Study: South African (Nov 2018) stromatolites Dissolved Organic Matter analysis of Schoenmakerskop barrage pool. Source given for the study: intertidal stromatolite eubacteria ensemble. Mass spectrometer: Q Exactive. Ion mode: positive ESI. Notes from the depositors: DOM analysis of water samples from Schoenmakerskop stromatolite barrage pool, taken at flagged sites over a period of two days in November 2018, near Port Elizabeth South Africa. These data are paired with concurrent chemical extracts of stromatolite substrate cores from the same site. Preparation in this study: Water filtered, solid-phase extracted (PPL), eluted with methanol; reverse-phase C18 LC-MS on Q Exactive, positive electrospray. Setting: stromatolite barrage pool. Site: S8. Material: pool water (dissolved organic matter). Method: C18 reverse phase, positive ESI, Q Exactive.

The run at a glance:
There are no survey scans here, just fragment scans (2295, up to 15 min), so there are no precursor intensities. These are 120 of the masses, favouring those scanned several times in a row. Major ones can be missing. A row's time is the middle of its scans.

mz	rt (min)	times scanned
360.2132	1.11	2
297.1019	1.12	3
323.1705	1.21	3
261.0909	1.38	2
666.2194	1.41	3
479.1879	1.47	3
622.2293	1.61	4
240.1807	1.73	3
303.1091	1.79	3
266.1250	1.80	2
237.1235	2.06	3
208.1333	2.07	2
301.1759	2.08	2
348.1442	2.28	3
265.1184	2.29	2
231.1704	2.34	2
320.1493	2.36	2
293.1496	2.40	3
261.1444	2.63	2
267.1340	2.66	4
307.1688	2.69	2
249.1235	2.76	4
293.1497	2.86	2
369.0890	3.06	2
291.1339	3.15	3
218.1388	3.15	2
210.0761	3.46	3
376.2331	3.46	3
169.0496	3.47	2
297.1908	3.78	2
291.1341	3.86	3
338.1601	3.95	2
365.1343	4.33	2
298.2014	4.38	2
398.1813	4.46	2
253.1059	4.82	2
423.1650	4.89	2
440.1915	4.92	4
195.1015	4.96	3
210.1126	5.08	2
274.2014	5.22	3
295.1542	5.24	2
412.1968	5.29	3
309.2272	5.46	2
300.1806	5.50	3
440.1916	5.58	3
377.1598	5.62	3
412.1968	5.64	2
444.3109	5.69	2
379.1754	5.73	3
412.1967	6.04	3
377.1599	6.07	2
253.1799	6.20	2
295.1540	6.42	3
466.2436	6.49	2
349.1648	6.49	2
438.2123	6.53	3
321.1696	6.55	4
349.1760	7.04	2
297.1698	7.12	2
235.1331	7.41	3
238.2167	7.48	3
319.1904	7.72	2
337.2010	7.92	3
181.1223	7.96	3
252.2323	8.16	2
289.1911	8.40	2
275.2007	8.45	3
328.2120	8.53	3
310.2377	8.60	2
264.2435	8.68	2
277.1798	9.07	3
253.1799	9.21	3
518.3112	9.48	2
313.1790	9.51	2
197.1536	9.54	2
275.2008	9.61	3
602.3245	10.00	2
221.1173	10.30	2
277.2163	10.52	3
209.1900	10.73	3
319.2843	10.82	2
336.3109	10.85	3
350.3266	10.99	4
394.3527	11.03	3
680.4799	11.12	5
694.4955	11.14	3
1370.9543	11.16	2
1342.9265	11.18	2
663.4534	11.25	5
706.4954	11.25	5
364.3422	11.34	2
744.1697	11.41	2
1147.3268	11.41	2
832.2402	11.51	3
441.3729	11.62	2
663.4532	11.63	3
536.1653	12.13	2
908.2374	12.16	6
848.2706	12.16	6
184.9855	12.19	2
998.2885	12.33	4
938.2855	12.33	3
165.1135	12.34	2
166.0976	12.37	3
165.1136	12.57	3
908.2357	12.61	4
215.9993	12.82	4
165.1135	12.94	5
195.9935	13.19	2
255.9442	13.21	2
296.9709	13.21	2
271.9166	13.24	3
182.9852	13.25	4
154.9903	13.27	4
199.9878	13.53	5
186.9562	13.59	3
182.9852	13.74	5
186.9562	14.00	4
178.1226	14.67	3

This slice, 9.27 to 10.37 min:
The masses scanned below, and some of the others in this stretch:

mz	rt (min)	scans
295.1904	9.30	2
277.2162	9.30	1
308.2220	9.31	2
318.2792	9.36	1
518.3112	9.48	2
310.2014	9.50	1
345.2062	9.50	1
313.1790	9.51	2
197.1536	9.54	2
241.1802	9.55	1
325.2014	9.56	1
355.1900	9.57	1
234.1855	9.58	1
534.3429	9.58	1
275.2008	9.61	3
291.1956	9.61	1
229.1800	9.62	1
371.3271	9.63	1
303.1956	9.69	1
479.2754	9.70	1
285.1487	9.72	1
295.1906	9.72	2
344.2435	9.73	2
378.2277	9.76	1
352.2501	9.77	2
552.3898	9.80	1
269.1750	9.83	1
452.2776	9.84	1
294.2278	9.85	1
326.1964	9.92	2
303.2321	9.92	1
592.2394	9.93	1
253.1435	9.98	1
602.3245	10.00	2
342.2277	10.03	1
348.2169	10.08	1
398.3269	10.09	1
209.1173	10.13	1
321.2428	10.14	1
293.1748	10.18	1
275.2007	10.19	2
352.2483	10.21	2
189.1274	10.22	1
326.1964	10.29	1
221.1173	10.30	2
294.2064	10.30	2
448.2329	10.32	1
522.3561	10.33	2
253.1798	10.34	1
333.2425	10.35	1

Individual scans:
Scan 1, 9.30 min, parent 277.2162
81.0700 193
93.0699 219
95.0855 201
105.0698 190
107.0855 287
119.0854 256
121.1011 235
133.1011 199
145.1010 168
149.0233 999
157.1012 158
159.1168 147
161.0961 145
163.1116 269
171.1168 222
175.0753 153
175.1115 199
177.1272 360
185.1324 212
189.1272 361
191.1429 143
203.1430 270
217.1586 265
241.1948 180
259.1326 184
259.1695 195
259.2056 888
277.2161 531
Ion formula C18H29O2+; adduct and structure open.
Peaks:
- 277.2161 C18H29O2+ (precursor)
- 259.2056 C18H27O+ (H2O lost)
- 241.1948 C18H25+ (2 H2O lost)
- 217.1586 C15H21O+ (C3H8O lost)
- 203.1430 C14H19O+ (C4H10O lost)
- 191.1429 C13H19O+ (C5H10O lost)
- 189.1272 C13H17O+ (C5H12O lost)
- 177.1272 C12H17O+ (C6H12O lost)
- 175.1115 C12H15O+ (C6H14O lost)
- 163.1116 C11H15O+ (C7H14O lost)
- 161.0961 C11H13O+ (C7H16O lost)
- 159.1168 C12H15+ (C6H14O2 lost)
- 145.1010 C11H13+ (C7H16O2 lost)
- 119.0854 C9H11+ (C9H18O2 lost)
- 107.0855 C8H11+ (C10H18O2 lost)
- 105.0698 C8H9+ (C10H20O2 lost)
- 95.0855 C7H11+ (C11H18O2 lost)
- 93.0699 C7H9+ (C11H20O2 lost)
- 81.0700 C6H9+ (C12H20O2 lost)

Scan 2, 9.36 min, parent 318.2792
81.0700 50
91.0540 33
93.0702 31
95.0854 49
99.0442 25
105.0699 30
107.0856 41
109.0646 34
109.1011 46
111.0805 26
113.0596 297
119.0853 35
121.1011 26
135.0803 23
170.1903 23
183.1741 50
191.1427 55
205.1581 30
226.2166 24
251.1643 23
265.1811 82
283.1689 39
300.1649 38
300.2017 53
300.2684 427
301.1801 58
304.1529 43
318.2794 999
Ion formula C21H36NO+; adduct and structure open.
Peaks:
- 318.2794 C21H36NO+ (precursor)
- 300.2684 C21H34N+ (H2O lost)
- 226.2166 C14H28NO+ (C7H8 lost)
- 205.1581 C14H21O+ (C7H15N lost)
- 191.1427 C13H19O+ (C8H17N lost)
- 183.1741 C12H23O+ (C9H13N lost)
- 170.1903 C11H24N+ (C10H12O lost)
- 119.0853 C9H11+ (C12H25NO lost)
- 111.0805 C7H11O+
- 109.1011 C8H13+
- 109.0646 C7H9O+
- 107.0856 C8H11+
- 105.0699 C8H9+
- 95.0854 C7H11+
- 93.0702 C7H9+
- 91.0540 C7H7+
- 81.0700 C6H9+

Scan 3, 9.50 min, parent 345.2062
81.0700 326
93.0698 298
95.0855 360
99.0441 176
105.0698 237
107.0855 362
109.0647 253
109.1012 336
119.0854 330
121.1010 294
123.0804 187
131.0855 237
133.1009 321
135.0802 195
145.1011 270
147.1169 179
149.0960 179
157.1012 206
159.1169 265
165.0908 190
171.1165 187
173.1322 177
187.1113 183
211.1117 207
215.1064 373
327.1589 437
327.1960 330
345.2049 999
Ion formula C21H29O4+; adduct and structure open.
Peaks:
- 345.2049 C21H29O4+ (precursor)
- 327.1960 C21H27O3+ (H2O lost)
- 215.1064 C14H15O2+ (C7H14O2 lost)
- 211.1117 C15H15O+ (C6H14O3 lost)
- 187.1113 C13H15O+ (C8H14O3 lost)
- 173.1322 C13H17+ (C8H12O4 lost)
- 171.1165 C13H15+ (C8H14O4 lost)
- 165.0908 C10H13O2+ (C11H16O2 lost)
- 159.1169 C12H15+ (C9H14O4 lost)
- 157.1012 C12H13+ (C9H16O4 lost)
- 149.0960 C10H13O+ (C11H16O3 lost)
- 147.1169 C11H15+ (C10H14O4 lost)
- 145.1011 C11H13+
- 131.0855 C10H11+
- 119.0854 C9H11+
- 109.1012 C8H13+
- 109.0647 C7H9O+
- 107.0855 C8H11+
- 105.0698 C8H9+
- 99.0441 C5H7O2+
- 95.0855 C7H11+
- 93.0698 C7H9+
- 81.0700 C6H9+

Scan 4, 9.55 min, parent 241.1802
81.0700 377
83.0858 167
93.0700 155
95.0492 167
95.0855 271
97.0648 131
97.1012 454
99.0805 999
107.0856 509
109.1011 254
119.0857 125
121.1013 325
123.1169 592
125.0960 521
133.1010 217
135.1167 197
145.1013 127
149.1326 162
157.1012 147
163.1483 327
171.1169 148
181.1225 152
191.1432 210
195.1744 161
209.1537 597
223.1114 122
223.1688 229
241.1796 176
Ion formula C14H25O3+; adduct and structure open.
Peaks:
- 241.1796 C14H25O3+ (precursor)
- 223.1688 C14H23O2+ (H2O lost)
- 209.1537 C13H21O2+ (CH4O lost)
- 195.1744 C13H23O+ (CH2O2 lost)
- 191.1432 C13H19O+
- 181.1225 C11H17O2+ (C3H8O lost)
- 171.1169 C13H15+
- 163.1483 C12H19+ (C2H6O3 lost)
- 157.1012 C12H13+
- 149.1326 C11H17+ (C3H8O3 lost)
- 145.1013 C11H13+
- 135.1167 C10H15+ (C4H10O3 lost)
- 125.0960 C8H13O+ (C6H12O2 lost)
- 123.1169 C9H15+ (C5H10O3 lost)
- 119.0857 C9H11+
- 109.1011 C8H13+ (C6H12O3 lost)
- 107.0856 C8H11+ (C6H14O3 lost)
- 99.0805 C6H11O+ (C8H14O2 lost)
- 97.1012 C7H13+ (C7H12O3 lost)
- 97.0648 C6H9O+ (C8H16O2 lost)
- 95.0855 C7H11+ (C7H14O3 lost)
- 95.0492 C6H7O+ (C8H18O2 lost)
- 93.0700 C7H9+ (C7H16O3 lost)
- 83.0858 C6H11+ (C8H14O3 lost)
- 81.0700 C6H9+ (C8H16O3 lost)

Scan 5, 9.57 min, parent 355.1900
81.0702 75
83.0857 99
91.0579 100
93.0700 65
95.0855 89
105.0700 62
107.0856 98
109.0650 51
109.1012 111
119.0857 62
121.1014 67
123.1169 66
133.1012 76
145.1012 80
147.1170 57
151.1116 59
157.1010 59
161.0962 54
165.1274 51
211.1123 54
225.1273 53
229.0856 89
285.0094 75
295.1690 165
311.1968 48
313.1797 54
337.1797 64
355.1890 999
Best ion formula, uncertain: C22H27O4+.
Peaks:
- 355.1890 C22H27O4+ (precursor)
- 337.1797 C22H25O3+ (H2O lost)
- 313.1797 C20H25O3+ (C2H2O lost)
- 295.1690 C20H23O2+ (C2H4O2 lost)
- 229.0856 C14H13O3+ (C8H14O lost)
- 225.1273 C16H17O+ (C6H10O3 lost)
- 211.1123 C15H15O+ (C7H12O3 lost)
- 165.1274 C11H17O+ (C11H10O3 lost)
- 161.0962 C11H13O+ (C11H14O3 lost)
- 157.1010 C12H13+ (C10H14O4 lost)
- 151.1116 C10H15O+
- 147.1170 C11H15+
- 145.1012 C11H13+
- 123.1169 C9H15+
- 119.0857 C9H11+
- 109.1012 C8H13+
- 109.0650 C7H9O+
- 107.0856 C8H11+
- 105.0700 C8H9+
- 95.0855 C7H11+
- 93.0700 C7H9+
- 83.0857 C6H11+
- 81.0702 C6H9+

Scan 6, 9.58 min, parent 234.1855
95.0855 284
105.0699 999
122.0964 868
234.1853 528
Ion C15H24NO+, likely [M+H]+ of C15H23NO; structure open. Likely class: Fatty Acyls.
Peaks:
- 234.1853 C15H24NO+ (precursor)
- 122.0964 C8H12N+ (C7H12O lost)
- 105.0699 C8H9+ (C7H15NO lost)
- 95.0855 C7H11+ (C8H13NO lost)

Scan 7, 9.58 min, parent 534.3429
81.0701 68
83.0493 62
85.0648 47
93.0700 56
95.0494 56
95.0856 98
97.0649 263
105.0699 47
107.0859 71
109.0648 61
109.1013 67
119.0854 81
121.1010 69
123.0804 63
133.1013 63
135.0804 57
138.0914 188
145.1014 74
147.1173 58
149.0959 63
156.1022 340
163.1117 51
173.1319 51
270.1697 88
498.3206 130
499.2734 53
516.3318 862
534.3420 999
Ion formula C30H48NO7+; adduct and structure open.
Peaks:
- 534.3420 C30H48NO7+ (precursor)
- 516.3318 C30H46NO6+ (H2O lost)
- 498.3206 C30H44NO5+ (2 H2O lost)
- 270.1697 C14H24NO4+
- 173.1319 C13H17+
- 163.1117 C11H15O+
- 156.1022 C8H14NO2+
- 149.0959 C10H13O+
- 147.1173 C11H15+
- 145.1014 C11H13+
- 138.0914 C8H12NO+
- 119.0854 C9H11+
- 109.1013 C8H13+
- 109.0648 C7H9O+
- 107.0859 C8H11+
- 105.0699 C8H9+
- 97.0649 C6H9O+
- 95.0856 C7H11+
- 95.0494 C6H7O+
- 93.0700 C7H9+
- 85.0648 C5H9O+
- 83.0493 C5H7O+
- 81.0701 C6H9+

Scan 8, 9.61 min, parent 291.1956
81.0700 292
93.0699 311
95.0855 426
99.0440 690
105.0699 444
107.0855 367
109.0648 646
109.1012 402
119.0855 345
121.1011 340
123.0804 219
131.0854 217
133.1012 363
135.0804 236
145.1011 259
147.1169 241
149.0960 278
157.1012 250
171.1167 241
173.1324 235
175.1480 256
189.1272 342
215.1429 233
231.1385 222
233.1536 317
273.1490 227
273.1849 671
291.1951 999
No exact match. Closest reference: nandrolone, CC12CCC3C4=C(CCC3C1CCC2O)CC(=O)CC4 ([M+H]+ 275.2006), shifted by +15.9949 (+O). So [M+H]+ of C18H26O3. The formula is firmer than the structure.
Peaks:
- 291.1951 C18H27O3+ (precursor)
- 273.1849 C18H25O2+ (H2O lost)
- 215.1429 C15H19O+ (C3H8O2 lost)
- 175.1480 C13H19+ (C5H8O3 lost)
- 171.1167 C13H15+ (C5H12O3 lost)
- 157.1012 C12H13+ (C6H14O3 lost)
- 149.0960 C10H13O+ (C8H14O2 lost)
- 147.1169 C11H15+ (C7H12O3 lost)
- 145.1011 C11H13+ (C7H14O3 lost)
- 131.0854 C10H11+ (C8H16O3 lost)
- 119.0855 C9H11+ (C9H16O3 lost)
- 109.1012 C8H13+ (C10H14O3 lost)
- 109.0648 C7H9O+ (C11H18O2 lost)
- 107.0855 C8H11+ (C10H16O3 lost)
- 105.0699 C8H9+ (C10H18O3 lost)
- 99.0440 C5H7O2+ (C13H20O lost)
- 95.0855 C7H11+ (C11H16O3 lost)
- 93.0699 C7H9+ (C11H18O3 lost)
- 81.0700 C6H9+

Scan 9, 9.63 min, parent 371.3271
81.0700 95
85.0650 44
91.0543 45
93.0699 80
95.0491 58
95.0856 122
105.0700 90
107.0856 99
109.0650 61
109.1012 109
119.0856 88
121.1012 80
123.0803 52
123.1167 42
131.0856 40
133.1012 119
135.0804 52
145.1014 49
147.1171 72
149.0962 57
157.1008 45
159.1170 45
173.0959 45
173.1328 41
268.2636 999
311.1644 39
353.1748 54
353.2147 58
Ion formula C21H43N2O3+; adduct and structure open. Likely class: Carboxylic acids and derivatives.
Peaks:
- 268.2636 C17H34NO+ (C4H9NO2 lost)
- 173.1328 C13H17+
- 173.0959 C12H13O+
- 159.1170 C12H15+
- 157.1008 C12H13+
- 149.0962 C10H13O+
- 147.1171 C11H15+
- 145.1014 C11H13+
- 123.1167 C9H15+
- 119.0856 C9H11+
- 109.1012 C8H13+
- 109.0650 C7H9O+
- 107.0856 C8H11+
- 105.0700 C8H9+
- 95.0856 C7H11+
- 95.0491 C6H7O+
- 93.0699 C7H9+
- 91.0543 C7H7+
- 85.0650 C5H9O+
- 81.0700 C6H9+

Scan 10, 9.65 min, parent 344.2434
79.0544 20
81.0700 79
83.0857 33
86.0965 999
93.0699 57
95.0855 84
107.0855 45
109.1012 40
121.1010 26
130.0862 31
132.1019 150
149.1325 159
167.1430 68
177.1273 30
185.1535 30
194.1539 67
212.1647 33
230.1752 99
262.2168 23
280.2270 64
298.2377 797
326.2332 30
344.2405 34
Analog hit: FA 12:2 amide of leucine | [M+H]+ | delta +34.0055 | +H2O2. Formula C18H33NO5, [M+H]+. Treat the relationship as a lead only.
Peaks:
- 344.2405 C18H34NO5+ (precursor)
- 298.2377 C17H32NO3+ (CH2O2 lost)
- 230.1752 C12H24NO3+ (C6H10O2 lost)
- 185.1535 C11H21O2+ (C7H13NO3 lost)
- 132.1019 C6H14NO2+
- 130.0862 C6H12NO2+
- 109.1012 C8H13+
- 107.0855 C8H11+
- 95.0855 C7H11+
- 93.0699 C7H9+
- 86.0965 C5H12N+
- 83.0857 C6H11+
- 81.0700 C6H9+
- 79.0544 C6H7+

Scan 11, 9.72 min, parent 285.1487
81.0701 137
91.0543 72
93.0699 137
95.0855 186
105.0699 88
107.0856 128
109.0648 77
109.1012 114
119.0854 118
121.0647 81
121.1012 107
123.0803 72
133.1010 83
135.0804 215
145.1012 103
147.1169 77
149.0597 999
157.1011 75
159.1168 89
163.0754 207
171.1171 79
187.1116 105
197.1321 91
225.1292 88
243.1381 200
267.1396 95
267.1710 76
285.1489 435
Ion formula C18H21O3+; adduct and structure open. May be an in-source fragment.
Peaks:
- 285.1489 C18H21O3+ (precursor)
- 243.1381 C16H19O2+ (C2H2O lost)
- 197.1321 C15H17+ (C3H4O3 lost)
- 187.1116 C13H15O+ (C5H6O2 lost)
- 171.1171 C13H15+ (C5H6O3 lost)
- 163.0754 C10H11O2+ (C8H10O lost)
- 159.1168 C12H15+ (C6H6O3 lost)
- 157.1011 C12H13+ (C6H8O3 lost)
- 149.0597 C9H9O2+ (C9H12O lost)
- 147.1169 C11H15+ (C7H6O3 lost)
- 145.1012 C11H13+ (C7H8O3 lost)
- 121.0647 C8H9O+ (C10H12O2 lost)
- 119.0854 C9H11+ (C9H10O3 lost)
- 109.1012 C8H13+ (C10H8O3 lost)
- 109.0648 C7H9O+ (C11H12O2 lost)
- 107.0856 C8H11+ (C10H10O3 lost)
- 105.0699 C8H9+ (C10H12O3 lost)
- 95.0855 C7H11+ (C11H10O3 lost)
- 93.0699 C7H9+ (C11H12O3 lost)
- 91.0543 C7H7+ (C11H14O3 lost)
- 81.0701 C6H9+

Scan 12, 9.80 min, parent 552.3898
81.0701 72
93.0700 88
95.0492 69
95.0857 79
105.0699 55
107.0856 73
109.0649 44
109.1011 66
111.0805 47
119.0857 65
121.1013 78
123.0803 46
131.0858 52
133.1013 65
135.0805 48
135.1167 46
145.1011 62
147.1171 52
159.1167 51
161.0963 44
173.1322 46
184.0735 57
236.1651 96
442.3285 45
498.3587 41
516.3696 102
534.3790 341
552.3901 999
Ion formula C31H54NO7+; adduct and structure open.
Peaks:
- 552.3901 C31H54NO7+ (precursor)
- 534.3790 C31H52NO6+ (H2O lost)
- 516.3696 C31H50NO5+ (2 H2O lost)
- 498.3587 C31H48NO4+ (3 H2O lost)
- 236.1651 C14H22NO2+
- 173.1322 C13H17+
- 161.0963 C11H13O+
- 159.1167 C12H15+
- 147.1171 C11H15+
- 145.1011 C11H13+
- 135.1167 C10H15+
- 131.0858 C10H11+
- 119.0857 C9H11+
- 111.0805 C7H11O+
- 109.1011 C8H13+
- 109.0649 C7H9O+
- 107.0856 C8H11+
- 105.0699 C8H9+
- 95.0857 C7H11+
- 95.0492 C6H7O+
- 93.0700 C7H9+
- 81.0701 C6H9+

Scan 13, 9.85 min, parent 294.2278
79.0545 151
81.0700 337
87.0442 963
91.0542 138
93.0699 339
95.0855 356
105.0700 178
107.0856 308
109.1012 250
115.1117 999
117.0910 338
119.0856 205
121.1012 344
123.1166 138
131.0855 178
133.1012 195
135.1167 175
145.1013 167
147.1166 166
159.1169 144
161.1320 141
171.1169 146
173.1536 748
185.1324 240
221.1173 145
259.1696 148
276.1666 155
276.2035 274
Ion C14H32NO5+, likely [M+NH4]+ of C14H28O5; structure open.
Peaks:
- 173.1536 C10H21O2+ (C4H11NO3 lost)
- 161.1320 C12H17+
- 159.1169 C12H15+
- 147.1166 C11H15+
- 145.1013 C11H13+
- 135.1167 C10H15+
- 131.0855 C10H11+
- 123.1166 C9H15+
- 119.0856 C9H11+
- 117.0910 C6H13O2+ (C8H19NO3 lost)
- 115.1117 C7H15O+ (C7H17NO4 lost)
- 109.1012 C8H13+
- 107.0856 C8H11+
- 105.0700 C8H9+
- 95.0855 C7H11+
- 93.0699 C7H9+
- 91.0542 C7H7+
- 87.0442 C4H7O2+
- 81.0700 C6H9+
- 79.0545 C6H7+

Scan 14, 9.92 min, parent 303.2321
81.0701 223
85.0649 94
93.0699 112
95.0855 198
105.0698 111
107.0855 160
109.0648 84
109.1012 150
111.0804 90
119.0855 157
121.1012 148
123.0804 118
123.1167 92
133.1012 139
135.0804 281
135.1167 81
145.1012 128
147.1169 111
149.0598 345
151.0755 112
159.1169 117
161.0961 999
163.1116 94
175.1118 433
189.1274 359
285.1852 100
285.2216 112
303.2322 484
Ion formula C20H31O2+; adduct and structure open.
Peaks:
- 303.2322 C20H31O2+ (precursor)
- 285.2216 C20H29O+ (H2O lost)
- 189.1274 C13H17O+ (C7H14O lost)
- 175.1118 C12H15O+ (C8H16O lost)
- 163.1116 C11H15O+ (C9H16O lost)
- 161.0961 C11H13O+ (C9H18O lost)
- 159.1169 C12H15+ (C8H16O2 lost)
- 151.0755 C9H11O2+ (C11H20 lost)
- 149.0598 C9H9O2+ (C11H22 lost)
- 147.1169 C11H15+ (C9H16O2 lost)
- 145.1012 C11H13+ (C9H18O2 lost)
- 135.1167 C10H15+ (C10H16O2 lost)
- 123.1167 C9H15+ (C11H16O2 lost)
- 119.0855 C9H11+ (C11H20O2 lost)
- 111.0804 C7H11O+ (C13H20O lost)
- 109.1012 C8H13+ (C12H18O2 lost)
- 109.0648 C7H9O+ (C13H22O lost)
- 107.0855 C8H11+ (C12H20O2 lost)
- 105.0698 C8H9+ (C12H22O2 lost)
- 95.0855 C7H11+
- 93.0699 C7H9+
- 85.0649 C5H9O+
- 81.0701 C6H9+

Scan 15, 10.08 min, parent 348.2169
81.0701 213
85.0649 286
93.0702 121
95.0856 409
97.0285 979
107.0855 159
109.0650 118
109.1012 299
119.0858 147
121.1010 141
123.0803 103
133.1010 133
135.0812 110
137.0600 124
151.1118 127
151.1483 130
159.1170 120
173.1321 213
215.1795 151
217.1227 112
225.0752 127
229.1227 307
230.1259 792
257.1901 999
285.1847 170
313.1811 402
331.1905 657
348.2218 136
Ion C20H30NO4+, likely [M+NH4]+ of C20H26O4; structure open.
Peaks:
- 331.1905 C20H27O4+ (NH3 lost)
- 285.1847 C19H25O2+ (CH5NO2 lost)
- 257.1901 C18H25O+ (C2H5NO3 lost)
- 229.1227 C15H17O2+ (C5H13NO2 lost)
- 217.1227 C14H17O2+ (C6H13NO2 lost)
- 215.1795 C16H23+ (C4H7NO4 lost)
- 173.1321 C13H17+ (C7H13NO4 lost)
- 159.1170 C12H15+ (C8H15NO4 lost)
- 151.1483 C11H19+ (C9H11NO4 lost)
- 151.1118 C10H15O+ (C10H15NO3 lost)
- 137.0600 C8H9O2+
- 119.0858 C9H11+
- 109.1012 C8H13+
- 109.0650 C7H9O+
- 107.0855 C8H11+
- 97.0285 C5H5O2+
- 95.0856 C7H11+
- 93.0702 C7H9+
- 85.0649 C5H9O+
- 81.0701 C6H9+

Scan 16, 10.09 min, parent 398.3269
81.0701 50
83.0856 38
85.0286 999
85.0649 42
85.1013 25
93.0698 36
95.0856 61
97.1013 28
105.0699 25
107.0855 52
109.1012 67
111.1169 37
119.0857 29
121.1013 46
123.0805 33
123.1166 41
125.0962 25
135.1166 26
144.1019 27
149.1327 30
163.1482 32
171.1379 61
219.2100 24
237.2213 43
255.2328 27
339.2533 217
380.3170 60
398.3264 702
CAR 16:1, C23H43NO4, [M+H]+; acylcarnitine by its class-specific fragments.
Peaks:
- 398.3264 C23H44NO4+ (precursor)
- 380.3170 C23H42NO3+ (H2O lost)
- 339.2533 C20H35O4+ (C3H9N lost)
- 237.2213 C16H29O+ (C7H15NO3 lost)
- 171.1379 C10H19O2+
- 123.1166 C9H15+
- 109.1012 C8H13+
- 107.0855 C8H11+
- 95.0856 C7H11+
- 85.0649 C5H9O+
- 85.0286 C4H5O2+
- 81.0701 C6H9+

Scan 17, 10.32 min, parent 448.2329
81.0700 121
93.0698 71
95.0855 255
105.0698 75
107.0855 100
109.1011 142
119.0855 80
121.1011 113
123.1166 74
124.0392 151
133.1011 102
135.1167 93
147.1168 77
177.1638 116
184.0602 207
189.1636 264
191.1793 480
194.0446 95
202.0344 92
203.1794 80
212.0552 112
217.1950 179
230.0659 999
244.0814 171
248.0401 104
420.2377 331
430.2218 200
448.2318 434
Ion C24H34NO7+, likely [M+H]+ of C24H33NO7; structure open.
Peaks:
- 448.2318 C24H34NO7+ (precursor)
- 430.2218 C24H32NO6+ (H2O lost)
- 420.2377 C23H34NO6+ (CO lost)
- 244.0814 C10H14NO6+
- 230.0659 C9H12NO6+
- 217.1950 C16H25+
- 212.0552 C9H10NO5+
- 203.1794 C15H23+
- 202.0344 C7H8NO6+
- 194.0446 C9H8NO4+
- 191.1793 C14H23+
- 189.1636 C14H21+
- 184.0602 C8H10NO4+
- 177.1638 C13H21+
- 147.1168 C11H15+
- 135.1167 C10H15+
- 124.0392 C6H6NO2+
- 123.1166 C9H15+
- 119.0855 C9H11+
- 109.1011 C8H13+
- 107.0855 C8H11+
- 105.0698 C8H9+
- 95.0855 C7H11+
- 93.0698 C7H9+
- 81.0700 C6H9+

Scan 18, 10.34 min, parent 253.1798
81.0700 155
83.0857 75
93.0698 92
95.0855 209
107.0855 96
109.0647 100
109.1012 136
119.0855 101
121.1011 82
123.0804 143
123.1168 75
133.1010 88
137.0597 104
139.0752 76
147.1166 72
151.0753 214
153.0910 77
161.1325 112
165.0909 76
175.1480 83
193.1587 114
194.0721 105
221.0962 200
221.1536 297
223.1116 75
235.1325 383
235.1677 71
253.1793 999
Ion C15H25O3+, likely [M+H]+ of C15H24O3; structure open.
Peaks:
- 253.1793 C15H25O3+ (precursor)
- 221.1536 C14H21O2+ (CH4O lost)
- 193.1587 C13H21O+ (C2H4O2 lost)
- 175.1480 C13H19+ (C2H6O3 lost)
- 165.0909 C10H13O2+ (C5H12O lost)
- 161.1325 C12H17+ (C3H8O3 lost)
- 153.0910 C9H13O2+ (C6H12O lost)
- 151.0753 C9H11O2+ (C6H14O lost)
- 147.1166 C11H15+ (C4H10O3 lost)
- 139.0752 C8H11O2+ (C7H14O lost)
- 137.0597 C8H9O2+ (C7H16O lost)
- 123.1168 C9H15+ (C6H10O3 lost)
- 119.0855 C9H11+ (C6H14O3 lost)
- 109.1012 C8H13+ (C7H12O3 lost)
- 109.0647 C7H9O+ (C8H16O2 lost)
- 107.0855 C8H11+ (C7H14O3 lost)
- 95.0855 C7H11+ (C8H14O3 lost)
- 93.0698 C7H9+ (C8H16O3 lost)
- 83.0857 C6H11+ (C9H14O3 lost)
- 81.0700 C6H9+ (C9H16O3 lost)

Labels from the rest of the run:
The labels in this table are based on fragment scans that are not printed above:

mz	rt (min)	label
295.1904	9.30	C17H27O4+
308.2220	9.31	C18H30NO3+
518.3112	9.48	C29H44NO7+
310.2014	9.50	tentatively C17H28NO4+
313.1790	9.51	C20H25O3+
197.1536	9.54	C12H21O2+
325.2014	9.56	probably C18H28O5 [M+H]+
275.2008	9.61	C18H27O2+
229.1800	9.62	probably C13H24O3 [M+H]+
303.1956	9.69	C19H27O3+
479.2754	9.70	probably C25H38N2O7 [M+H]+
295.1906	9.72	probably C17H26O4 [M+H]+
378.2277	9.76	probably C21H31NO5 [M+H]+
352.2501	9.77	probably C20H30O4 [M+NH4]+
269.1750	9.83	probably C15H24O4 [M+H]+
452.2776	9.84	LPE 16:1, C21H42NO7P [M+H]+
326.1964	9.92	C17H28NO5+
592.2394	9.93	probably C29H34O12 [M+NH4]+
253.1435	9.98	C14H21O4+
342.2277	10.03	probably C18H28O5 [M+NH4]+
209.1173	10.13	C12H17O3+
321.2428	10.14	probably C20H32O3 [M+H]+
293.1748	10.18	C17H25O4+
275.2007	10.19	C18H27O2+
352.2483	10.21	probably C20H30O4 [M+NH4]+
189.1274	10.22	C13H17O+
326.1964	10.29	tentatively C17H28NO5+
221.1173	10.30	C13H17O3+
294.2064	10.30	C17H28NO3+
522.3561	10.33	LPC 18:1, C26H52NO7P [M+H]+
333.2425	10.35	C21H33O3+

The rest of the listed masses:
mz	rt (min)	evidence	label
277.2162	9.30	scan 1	C18H29O2+
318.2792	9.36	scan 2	C21H36NO+
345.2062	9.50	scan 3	C21H29O4+
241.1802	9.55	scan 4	C14H25O3+
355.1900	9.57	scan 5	tentatively C22H27O4+
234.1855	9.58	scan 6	probably C15H23NO [M+H]+
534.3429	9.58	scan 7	C30H48NO7+
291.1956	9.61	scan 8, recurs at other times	probably C18H26O3 [M+H]+ (perhaps background, or a peak's tail)
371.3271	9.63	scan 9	C21H43N2O3+
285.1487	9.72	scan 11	C18H21O3+
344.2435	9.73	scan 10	probably C18H33NO5 [M+H]+
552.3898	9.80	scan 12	C31H54NO7+
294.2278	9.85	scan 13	probably C14H28O5 [M+NH4]+
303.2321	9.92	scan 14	C20H31O2+
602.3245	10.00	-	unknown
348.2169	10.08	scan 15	probably C20H26O4 [M+NH4]+
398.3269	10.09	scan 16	CAR 16:1, C23H43NO4 [M+H]+
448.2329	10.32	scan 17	probably C24H33NO7 [M+H]+
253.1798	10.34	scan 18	probably C15H24O3 [M+H]+